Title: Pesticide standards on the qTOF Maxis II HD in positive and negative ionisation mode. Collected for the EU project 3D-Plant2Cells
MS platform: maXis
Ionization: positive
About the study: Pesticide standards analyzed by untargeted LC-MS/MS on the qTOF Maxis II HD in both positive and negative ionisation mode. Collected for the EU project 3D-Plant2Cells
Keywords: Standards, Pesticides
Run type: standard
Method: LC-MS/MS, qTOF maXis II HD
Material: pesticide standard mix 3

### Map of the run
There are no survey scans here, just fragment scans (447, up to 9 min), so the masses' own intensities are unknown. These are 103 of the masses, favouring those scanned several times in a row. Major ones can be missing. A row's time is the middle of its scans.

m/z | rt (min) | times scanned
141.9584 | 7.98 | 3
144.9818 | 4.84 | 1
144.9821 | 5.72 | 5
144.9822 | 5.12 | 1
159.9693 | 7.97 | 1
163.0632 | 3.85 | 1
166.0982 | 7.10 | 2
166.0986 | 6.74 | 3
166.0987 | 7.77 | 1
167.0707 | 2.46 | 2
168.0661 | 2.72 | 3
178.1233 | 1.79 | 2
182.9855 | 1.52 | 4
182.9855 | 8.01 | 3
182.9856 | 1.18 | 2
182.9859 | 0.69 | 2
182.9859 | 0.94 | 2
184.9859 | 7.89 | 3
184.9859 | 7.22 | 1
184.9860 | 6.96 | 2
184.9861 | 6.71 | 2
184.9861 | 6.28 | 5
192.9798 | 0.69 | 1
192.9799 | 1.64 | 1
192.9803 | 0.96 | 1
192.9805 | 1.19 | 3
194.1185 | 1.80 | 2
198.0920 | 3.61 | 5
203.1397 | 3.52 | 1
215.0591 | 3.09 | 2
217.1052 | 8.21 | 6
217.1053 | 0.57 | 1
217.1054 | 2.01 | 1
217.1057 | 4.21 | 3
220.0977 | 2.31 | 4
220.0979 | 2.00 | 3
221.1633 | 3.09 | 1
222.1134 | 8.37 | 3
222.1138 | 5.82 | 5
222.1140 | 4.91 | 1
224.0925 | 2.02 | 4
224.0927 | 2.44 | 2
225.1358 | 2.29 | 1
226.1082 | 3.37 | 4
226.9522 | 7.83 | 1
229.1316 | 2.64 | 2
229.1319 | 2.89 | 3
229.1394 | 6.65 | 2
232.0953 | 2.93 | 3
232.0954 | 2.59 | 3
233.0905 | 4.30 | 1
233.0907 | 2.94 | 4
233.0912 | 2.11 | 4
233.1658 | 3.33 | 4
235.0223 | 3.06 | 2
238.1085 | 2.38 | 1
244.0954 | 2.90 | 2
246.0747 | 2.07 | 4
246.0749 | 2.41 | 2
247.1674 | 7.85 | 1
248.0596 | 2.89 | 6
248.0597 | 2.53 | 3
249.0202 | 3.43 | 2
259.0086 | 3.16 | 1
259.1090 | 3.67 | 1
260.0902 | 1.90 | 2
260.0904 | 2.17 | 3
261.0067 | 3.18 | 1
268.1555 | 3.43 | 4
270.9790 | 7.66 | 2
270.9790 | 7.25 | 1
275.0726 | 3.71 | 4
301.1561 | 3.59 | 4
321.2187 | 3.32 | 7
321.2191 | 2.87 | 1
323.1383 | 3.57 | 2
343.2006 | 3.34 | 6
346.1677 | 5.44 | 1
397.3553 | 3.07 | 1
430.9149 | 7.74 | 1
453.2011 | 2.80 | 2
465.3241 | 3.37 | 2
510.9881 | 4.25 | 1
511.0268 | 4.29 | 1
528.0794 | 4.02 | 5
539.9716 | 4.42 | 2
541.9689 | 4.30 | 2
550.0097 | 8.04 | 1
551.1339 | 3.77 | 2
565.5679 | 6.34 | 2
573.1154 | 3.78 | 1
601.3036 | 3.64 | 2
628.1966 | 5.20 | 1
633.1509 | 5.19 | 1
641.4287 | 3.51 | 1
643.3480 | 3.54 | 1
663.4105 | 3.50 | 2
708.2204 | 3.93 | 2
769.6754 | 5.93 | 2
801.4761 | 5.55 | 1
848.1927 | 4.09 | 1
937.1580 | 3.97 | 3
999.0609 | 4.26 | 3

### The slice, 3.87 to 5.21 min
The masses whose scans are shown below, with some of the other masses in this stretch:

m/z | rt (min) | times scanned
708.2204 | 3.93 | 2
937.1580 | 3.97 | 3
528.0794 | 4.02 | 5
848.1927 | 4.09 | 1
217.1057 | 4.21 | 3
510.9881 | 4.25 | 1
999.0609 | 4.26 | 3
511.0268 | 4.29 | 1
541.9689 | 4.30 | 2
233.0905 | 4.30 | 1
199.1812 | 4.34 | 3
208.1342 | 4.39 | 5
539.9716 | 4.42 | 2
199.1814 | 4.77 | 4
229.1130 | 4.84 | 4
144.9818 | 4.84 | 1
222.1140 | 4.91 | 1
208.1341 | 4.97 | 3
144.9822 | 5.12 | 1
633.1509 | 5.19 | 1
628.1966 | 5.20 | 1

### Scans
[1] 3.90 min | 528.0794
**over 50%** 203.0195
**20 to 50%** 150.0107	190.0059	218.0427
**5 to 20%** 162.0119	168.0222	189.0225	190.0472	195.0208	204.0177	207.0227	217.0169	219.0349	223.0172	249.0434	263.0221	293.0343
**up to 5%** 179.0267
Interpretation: Level 2: Indoxacarb | C22H17ClF3N3O7 | [M+H]+ | COC(=O)N(C(=O)N1COC2(C(=O)OC)Cc3cc(Cl)ccc3C2=N1)c1ccc(OC(F)(F)F)cc1.
Peaks: 263.0221 = C12H8ClN2O3+

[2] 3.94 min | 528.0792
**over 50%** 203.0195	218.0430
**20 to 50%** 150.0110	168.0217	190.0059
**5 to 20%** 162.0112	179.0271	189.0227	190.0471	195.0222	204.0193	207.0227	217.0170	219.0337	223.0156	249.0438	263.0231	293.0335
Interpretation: Level 2: Indoxacarb | C22H17ClF3N3O7 | [M+H]+ | COC(=O)N(C(=O)N1COC2(C(=O)OC)Cc3cc(Cl)ccc3C2=N1)c1ccc(OC(F)(F)F)cc1.
Peaks: 219.0337 = C8H9ClFN2O2+; 217.0170 = C11H6ClN2O+

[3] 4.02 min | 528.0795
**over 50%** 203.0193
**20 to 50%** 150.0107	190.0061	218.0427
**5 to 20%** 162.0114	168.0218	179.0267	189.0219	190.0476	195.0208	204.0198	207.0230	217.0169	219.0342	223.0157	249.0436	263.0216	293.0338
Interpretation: C22H17ClF3N3O7, seen as [M+H]+. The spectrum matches Indoxacarb, COC(=O)N(C(=O)N1COC2(C(=O)OC)Cc3cc(Cl)ccc3C2=N1)c1ccc(OC(F)(F)F)cc1 (MSI level 2).
Peaks: 263.0216 = C12H8ClN2O3+

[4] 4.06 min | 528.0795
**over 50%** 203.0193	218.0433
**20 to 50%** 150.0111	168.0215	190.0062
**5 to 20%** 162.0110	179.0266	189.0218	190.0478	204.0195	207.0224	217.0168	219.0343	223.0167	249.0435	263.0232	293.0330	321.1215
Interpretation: Level 2: Indoxacarb | C22H17ClF3N3O7 | [M+H]+ | COC(=O)N(C(=O)N1COC2(C(=O)OC)Cc3cc(Cl)ccc3C2=N1)c1ccc(OC(F)(F)F)cc1 A positional isomer or stereoisomer could give the same spectrum.
Peaks: 293.0330 = C13H10ClN2O4+ from *C(=O)N1COC2(C(=O)OC)Cc3cc(Cl)ccc3C2=N1

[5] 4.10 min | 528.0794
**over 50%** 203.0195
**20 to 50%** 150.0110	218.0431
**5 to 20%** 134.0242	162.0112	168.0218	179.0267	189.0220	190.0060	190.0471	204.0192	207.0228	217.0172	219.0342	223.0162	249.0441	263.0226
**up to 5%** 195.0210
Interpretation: [M+H]+ of Indoxacarb (C22H17ClF3N3O7); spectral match. COC(=O)N(C(=O)N1COC2(C(=O)OC)Cc3cc(Cl)ccc3C2=N1)c1ccc(OC(F)(F)F)cc1

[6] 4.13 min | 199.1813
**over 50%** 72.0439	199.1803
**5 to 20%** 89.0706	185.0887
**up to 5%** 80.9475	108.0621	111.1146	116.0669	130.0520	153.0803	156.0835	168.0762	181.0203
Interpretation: Small ions: 89.0706 C3H9N2O+, 72.0439 C3H6NO+. Candidate ion formulas, none certain: C11H23N2O+, score 0.36. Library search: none.

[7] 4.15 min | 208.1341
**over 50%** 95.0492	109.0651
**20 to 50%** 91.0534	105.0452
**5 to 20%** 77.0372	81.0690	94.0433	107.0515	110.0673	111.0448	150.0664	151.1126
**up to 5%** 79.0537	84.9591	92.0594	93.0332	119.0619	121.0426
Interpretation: Small ions: 151.1126 C10H15O+, 111.0448 C6H7O2+, 109.0651 C7H9O+, 95.0492 C6H7O+. Formula: undetermined. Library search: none.

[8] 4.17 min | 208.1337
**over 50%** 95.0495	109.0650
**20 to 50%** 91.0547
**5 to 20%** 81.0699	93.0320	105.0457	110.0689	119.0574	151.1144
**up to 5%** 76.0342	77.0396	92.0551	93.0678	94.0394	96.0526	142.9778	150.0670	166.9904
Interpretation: The ion is C12H18NO2+. Likely class: Benzene and substituted derivatives.
Peaks: 109.0650 = C7H9O+ loss of C5H9NO; 95.0495 = C6H7O+; 91.0547 = C7H7+; 81.0699 = C6H9+

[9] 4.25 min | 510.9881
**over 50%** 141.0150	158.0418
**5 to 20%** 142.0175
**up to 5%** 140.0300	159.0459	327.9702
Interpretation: Neutral formula C17H8Cl2F8N2O3 ([M+H]+); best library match Lufenuron, SMILES O=C(NC(=O)c1c(F)cccc1F)Nc1cc(Cl)c(OC(F)(F)C(F)C(F)(F)F)cc1Cl.

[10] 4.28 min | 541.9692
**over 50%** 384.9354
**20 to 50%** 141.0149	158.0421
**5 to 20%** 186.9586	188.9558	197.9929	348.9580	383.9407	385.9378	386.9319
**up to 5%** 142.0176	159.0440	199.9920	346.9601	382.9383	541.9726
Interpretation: Reads as inorganic or metal-containing ion.

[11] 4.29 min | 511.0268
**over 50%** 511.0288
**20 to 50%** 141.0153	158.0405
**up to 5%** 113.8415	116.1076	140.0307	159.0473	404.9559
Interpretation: [M+Na]+ of Flufenoxuron (C21H11ClF6N2O3); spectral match. O=C(NC(=O)c1c(F)cccc1F)Nc1ccc(Oc2ccc(C(F)(F)F)cc2Cl)cc1F.
Peaks: 511.0288 = C21H11ClF6N2NaO3+ (precursor); 158.0405 = C10H5FN+; 140.0307 = C7H4F2N+

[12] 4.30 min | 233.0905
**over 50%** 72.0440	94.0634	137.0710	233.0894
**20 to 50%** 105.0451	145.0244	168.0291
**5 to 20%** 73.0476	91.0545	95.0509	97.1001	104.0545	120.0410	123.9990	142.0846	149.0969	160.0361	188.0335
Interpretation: Small ions: 137.0710 C7H9N2O+, 105.0451 C6H5N2+, 91.0545 C7H7+, 72.0440 C3H6NO+. Formula: undetermined. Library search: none.

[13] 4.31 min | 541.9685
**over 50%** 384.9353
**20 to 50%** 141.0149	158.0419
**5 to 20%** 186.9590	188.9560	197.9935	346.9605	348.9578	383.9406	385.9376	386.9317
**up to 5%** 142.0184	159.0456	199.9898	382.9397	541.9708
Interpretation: Reads as inorganic or metal-containing ion.

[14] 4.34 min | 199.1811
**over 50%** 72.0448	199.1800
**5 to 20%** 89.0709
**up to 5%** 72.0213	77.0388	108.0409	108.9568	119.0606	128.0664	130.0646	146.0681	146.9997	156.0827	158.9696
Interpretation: [M+H]+ of C11H22N2O; best candidate, uncertain: Cycluron, CN(C)C(=O)NC1CCCCCCC1. Likely class: Organic carbonic acids and derivatives.
Possible structures for C11H22N2O [M+H]+ (probability): 0.70 Cycluron, CN(C)C(=O)NC1CCCCCCC1; 0.30 not listed
Peaks: 199.1800 = C11H23N2O+ (precursor); 89.0709 = C3H9N2O+; 77.0388 = C6H5+; 72.0448 = C3H6NO+

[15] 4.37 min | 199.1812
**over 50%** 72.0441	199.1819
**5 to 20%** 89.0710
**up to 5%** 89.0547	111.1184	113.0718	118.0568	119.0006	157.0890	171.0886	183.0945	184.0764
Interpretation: C11H23N2O+; most likely C11H22N2O as [M+H]+. No structure assigned. Likely class: Organic carbonic acids and derivatives.
Possible structures for C11H22N2O [M+H]+ (probability): 0.18 Cycluron, CN(C)C(=O)NC1CCCCCCC1; 0.82 not listed
Peaks: 199.1819 = C11H23N2O+ (precursor); 89.0710 = C3H9N2O+; 72.0441 = C3H6NO+

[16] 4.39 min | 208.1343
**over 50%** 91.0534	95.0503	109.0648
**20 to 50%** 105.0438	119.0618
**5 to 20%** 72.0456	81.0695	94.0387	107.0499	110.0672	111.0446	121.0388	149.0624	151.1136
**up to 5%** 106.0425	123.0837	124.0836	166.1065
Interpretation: Small ions: 111.0446 C6H7O2+, 109.0648 C7H9O+, 107.0499 C7H7O+, 81.0695 C6H9+. Formula: undetermined. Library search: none.

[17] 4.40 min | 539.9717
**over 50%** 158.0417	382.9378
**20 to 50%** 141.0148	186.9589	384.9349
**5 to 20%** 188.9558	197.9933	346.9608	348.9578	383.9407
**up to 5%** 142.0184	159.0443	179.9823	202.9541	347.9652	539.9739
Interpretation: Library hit: Chlorfluazuron; C20H9Cl3F5N3O3; [M+H]+; O=C(NC(=O)c1c(F)cccc1F)Nc1cc(Cl)c(Oc2ncc(C(F)(F)F)cc2Cl)c(Cl)c1.
Peaks: 539.9739 = C20H10Cl3F5N3O3+ (precursor); 197.9933 = C6H4ClF3NO+ from *Oc1ncc(C(F)(F)F)cc1Cl; 179.9823 = C6H2ClF3N+ from *c1ncc(C(F)(F)F)cc1Cl; 158.0417 = C7H6F2NO+ from *NC(=O)c1c(F)cccc1F

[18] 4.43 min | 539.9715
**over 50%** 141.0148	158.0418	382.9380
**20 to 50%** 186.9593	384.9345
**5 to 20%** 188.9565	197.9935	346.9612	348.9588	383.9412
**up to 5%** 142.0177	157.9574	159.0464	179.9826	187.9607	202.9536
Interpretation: [M+H]+, C20H9Cl3F5N3O3, O=C(NC(=O)c1c(F)cccc1F)Nc1cc(Cl)c(Oc2ncc(C(F)(F)F)cc2Cl)c(Cl)c1, Chlorfluazuron [level 2].
Peaks: 197.9935 = C6H4ClF3NO+ from *Oc1ncc(C(F)(F)F)cc1Cl; 188.9565 = C4HClF3O3+; 179.9826 = C6H2ClF3N+ from *c1ncc(C(F)(F)F)cc1Cl; 157.9574 = C3H3Cl2FNO+

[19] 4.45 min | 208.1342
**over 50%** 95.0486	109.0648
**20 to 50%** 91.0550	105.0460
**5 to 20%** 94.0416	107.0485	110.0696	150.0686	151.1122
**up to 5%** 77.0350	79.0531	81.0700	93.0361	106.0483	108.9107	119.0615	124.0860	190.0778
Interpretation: Small ions: 151.1122 C10H15O+, 91.0550 C7H7+. Commonly read as 91.0550 (benzyl or tropylium), though other structures fit. Formula: undetermined. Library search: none.

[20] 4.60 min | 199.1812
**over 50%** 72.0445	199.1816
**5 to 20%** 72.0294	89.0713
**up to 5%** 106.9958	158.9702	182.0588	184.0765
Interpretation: Likely Cycluron, CN(C)C(=O)NC1CCCCCCC1 (C11H22N2O, [M+H]+). Likely class: Organic carbonic acids and derivatives.
Possible structures for C11H22N2O [M+H]+ (probability): 0.75 Cycluron, CN(C)C(=O)NC1CCCCCCC1; 0.03 3-(3,5-dimethylcyclohexyl)-1,1-dimethylurea, CC1CC(C)CC(NC(=O)N(C)C)C1; 0.22 not listed
Peaks: 199.1816 = C11H23N2O+ (precursor); 89.0713 = C3H9N2O+; 72.0445 = C3H6NO+

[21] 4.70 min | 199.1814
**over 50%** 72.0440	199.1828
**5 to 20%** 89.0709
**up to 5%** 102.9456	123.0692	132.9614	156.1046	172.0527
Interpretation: Candidate ion formulas, none certain: C11H23N2O+, score 0.71. If right, neutral C11H22N2O, [M+H]+. If C11H23N2O+: fragment formulas: 89.0709 C3H9N2O+, 72.0440 C3H6NO+. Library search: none.

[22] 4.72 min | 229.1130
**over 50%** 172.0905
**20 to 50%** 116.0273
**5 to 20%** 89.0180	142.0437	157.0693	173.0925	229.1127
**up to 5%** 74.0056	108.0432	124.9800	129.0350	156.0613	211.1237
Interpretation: Level 2: Tebuthiuron | C9H16N4OS | [M+H]+ | CNC(=O)N(C)c1nnc(C(C)(C)C)s1. Class: Organoheterocyclic compounds > Azoles.
Peaks: 229.1127 = C9H17N4OS+ (precursor); 172.0905 = C7H14N3S+ from *N(C)c1nnc(C(C)(C)C)s1; 142.0437 = C5H8N3S+ loss of C4H9NO; 116.0273 = C3H6N3S+; 74.0056 = C2H4NS+

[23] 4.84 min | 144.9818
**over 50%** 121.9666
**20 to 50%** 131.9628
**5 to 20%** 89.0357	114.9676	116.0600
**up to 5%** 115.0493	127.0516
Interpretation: Reads as inorganic or metal-containing ion.

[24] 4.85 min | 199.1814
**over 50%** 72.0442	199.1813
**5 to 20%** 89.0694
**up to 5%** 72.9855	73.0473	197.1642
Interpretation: [M+H]+ of C11H22N2O; best candidate, uncertain: Cycluron, CN(C)C(=O)NC1CCCCCCC1. Likely class: Organic carbonic acids and derivatives.
Possible structures for C11H22N2O [M+H]+ (probability): 0.63 Cycluron, CN(C)C(=O)NC1CCCCCCC1; 0.05 3-(3,5-dimethylcyclohexyl)-1,1-dimethylurea, CC1CC(C)CC(NC(=O)N(C)C)C1; 0.32 not listed
Peaks: 199.1813 = C11H23N2O+ (precursor); 72.0442 = C3H6NO+

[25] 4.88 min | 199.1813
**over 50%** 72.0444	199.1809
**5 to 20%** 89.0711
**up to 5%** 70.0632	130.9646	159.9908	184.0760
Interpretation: Likely Cycluron, CN(C)C(=O)NC1CCCCCCC1 (C11H22N2O, [M+H]+). Likely class: Organic carbonic acids and derivatives.
Possible structures for C11H22N2O [M+H]+ (probability): 0.71 Cycluron, CN(C)C(=O)NC1CCCCCCC1; 0.04 3-(3,5-dimethylcyclohexyl)-1,1-dimethylurea, CC1CC(C)CC(NC(=O)N(C)C)C1; 0.25 not listed
Peaks: 199.1809 = C11H23N2O+ (precursor); 89.0711 = C3H9N2O+; 72.0444 = C3H6NO+

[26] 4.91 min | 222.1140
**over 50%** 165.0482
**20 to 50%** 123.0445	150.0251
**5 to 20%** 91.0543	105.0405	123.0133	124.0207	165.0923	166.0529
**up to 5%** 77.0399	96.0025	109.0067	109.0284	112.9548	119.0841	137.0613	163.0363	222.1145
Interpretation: The ion is C12H16NO3+. Much of the strong signal is not assigned to this ion.

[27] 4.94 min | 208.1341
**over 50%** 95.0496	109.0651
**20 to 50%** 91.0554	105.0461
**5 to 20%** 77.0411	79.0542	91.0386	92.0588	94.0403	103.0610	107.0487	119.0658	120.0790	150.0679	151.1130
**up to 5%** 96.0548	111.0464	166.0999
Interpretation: The ion is C12H18NO2+. Likely class: Benzene and substituted derivatives.
Peaks: 151.1130 = C10H15O+ loss of C2H3NO; 150.0679 = C9H10O2+•; 109.0651 = C7H9O+ loss of C5H9NO; 107.0487 = C7H7O+; 95.0496 = C6H7O+; 91.0554 = C7H7+; 79.0542 = C6H7+

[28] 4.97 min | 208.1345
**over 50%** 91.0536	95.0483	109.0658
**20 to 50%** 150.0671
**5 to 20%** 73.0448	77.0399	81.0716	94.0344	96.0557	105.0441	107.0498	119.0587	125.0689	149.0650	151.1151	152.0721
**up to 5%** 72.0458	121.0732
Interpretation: Small ions: 107.0498 C7H7O+. Formula: undetermined. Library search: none.

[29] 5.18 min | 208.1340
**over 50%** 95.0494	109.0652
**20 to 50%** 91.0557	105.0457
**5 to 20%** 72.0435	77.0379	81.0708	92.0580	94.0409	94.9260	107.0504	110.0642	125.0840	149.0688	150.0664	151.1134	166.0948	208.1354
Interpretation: Ion formula probably C12H18NO2+. This spectrum alone may not be enough to confirm it.
Peaks: 208.1354 = C12H18NO2+ (precursor); 109.0652 = C7H9O+ loss of C5H9NO; 107.0504 = C7H7O+; 95.0494 = C6H7O+; 94.0409 = C6H6O+•; 81.0708 = C6H9+; 77.0379 = C6H5+

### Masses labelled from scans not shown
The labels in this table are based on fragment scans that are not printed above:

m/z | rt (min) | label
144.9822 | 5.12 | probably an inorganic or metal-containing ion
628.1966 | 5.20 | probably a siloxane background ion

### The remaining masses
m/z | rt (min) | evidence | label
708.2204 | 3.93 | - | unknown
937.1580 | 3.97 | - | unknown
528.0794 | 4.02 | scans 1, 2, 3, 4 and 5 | putatively Indoxacarb, C22H17ClF3N3O7 [M+H]+
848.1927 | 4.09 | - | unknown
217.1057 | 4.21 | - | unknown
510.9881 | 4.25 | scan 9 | putatively Lufenuron, C17H8Cl2F8N2O3 [M+H]+
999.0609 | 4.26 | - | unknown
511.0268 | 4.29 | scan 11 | putatively Flufenoxuron, C21H11ClF6N2O3 [M+Na]+
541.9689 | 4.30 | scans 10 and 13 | probably an inorganic or metal-containing ion
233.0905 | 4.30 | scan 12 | unknown
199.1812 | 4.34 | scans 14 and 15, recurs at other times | tentatively Cycluron, C11H22N2O [M+H]+ (perhaps background, or a peak's tail)
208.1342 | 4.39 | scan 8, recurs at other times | C12H18NO2+ (perhaps background, or a peak's tail)
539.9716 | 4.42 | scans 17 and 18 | putatively Chlorfluazuron, C20H9Cl3F5N3O3 [M+H]+
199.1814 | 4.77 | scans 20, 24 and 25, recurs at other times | likely Cycluron, C11H22N2O [M+H]+ (perhaps background, or a peak's tail)
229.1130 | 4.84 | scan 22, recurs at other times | putatively Tebuthiuron, C9H16N4OS [M+H]+ (perhaps background, or a peak's tail)
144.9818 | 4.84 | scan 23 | probably an inorganic or metal-containing ion
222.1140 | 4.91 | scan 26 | probably C12H16NO3+ (the spectrum may be mixed)
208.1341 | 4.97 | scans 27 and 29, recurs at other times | C12H18NO2+ (perhaps background, or a peak's tail)
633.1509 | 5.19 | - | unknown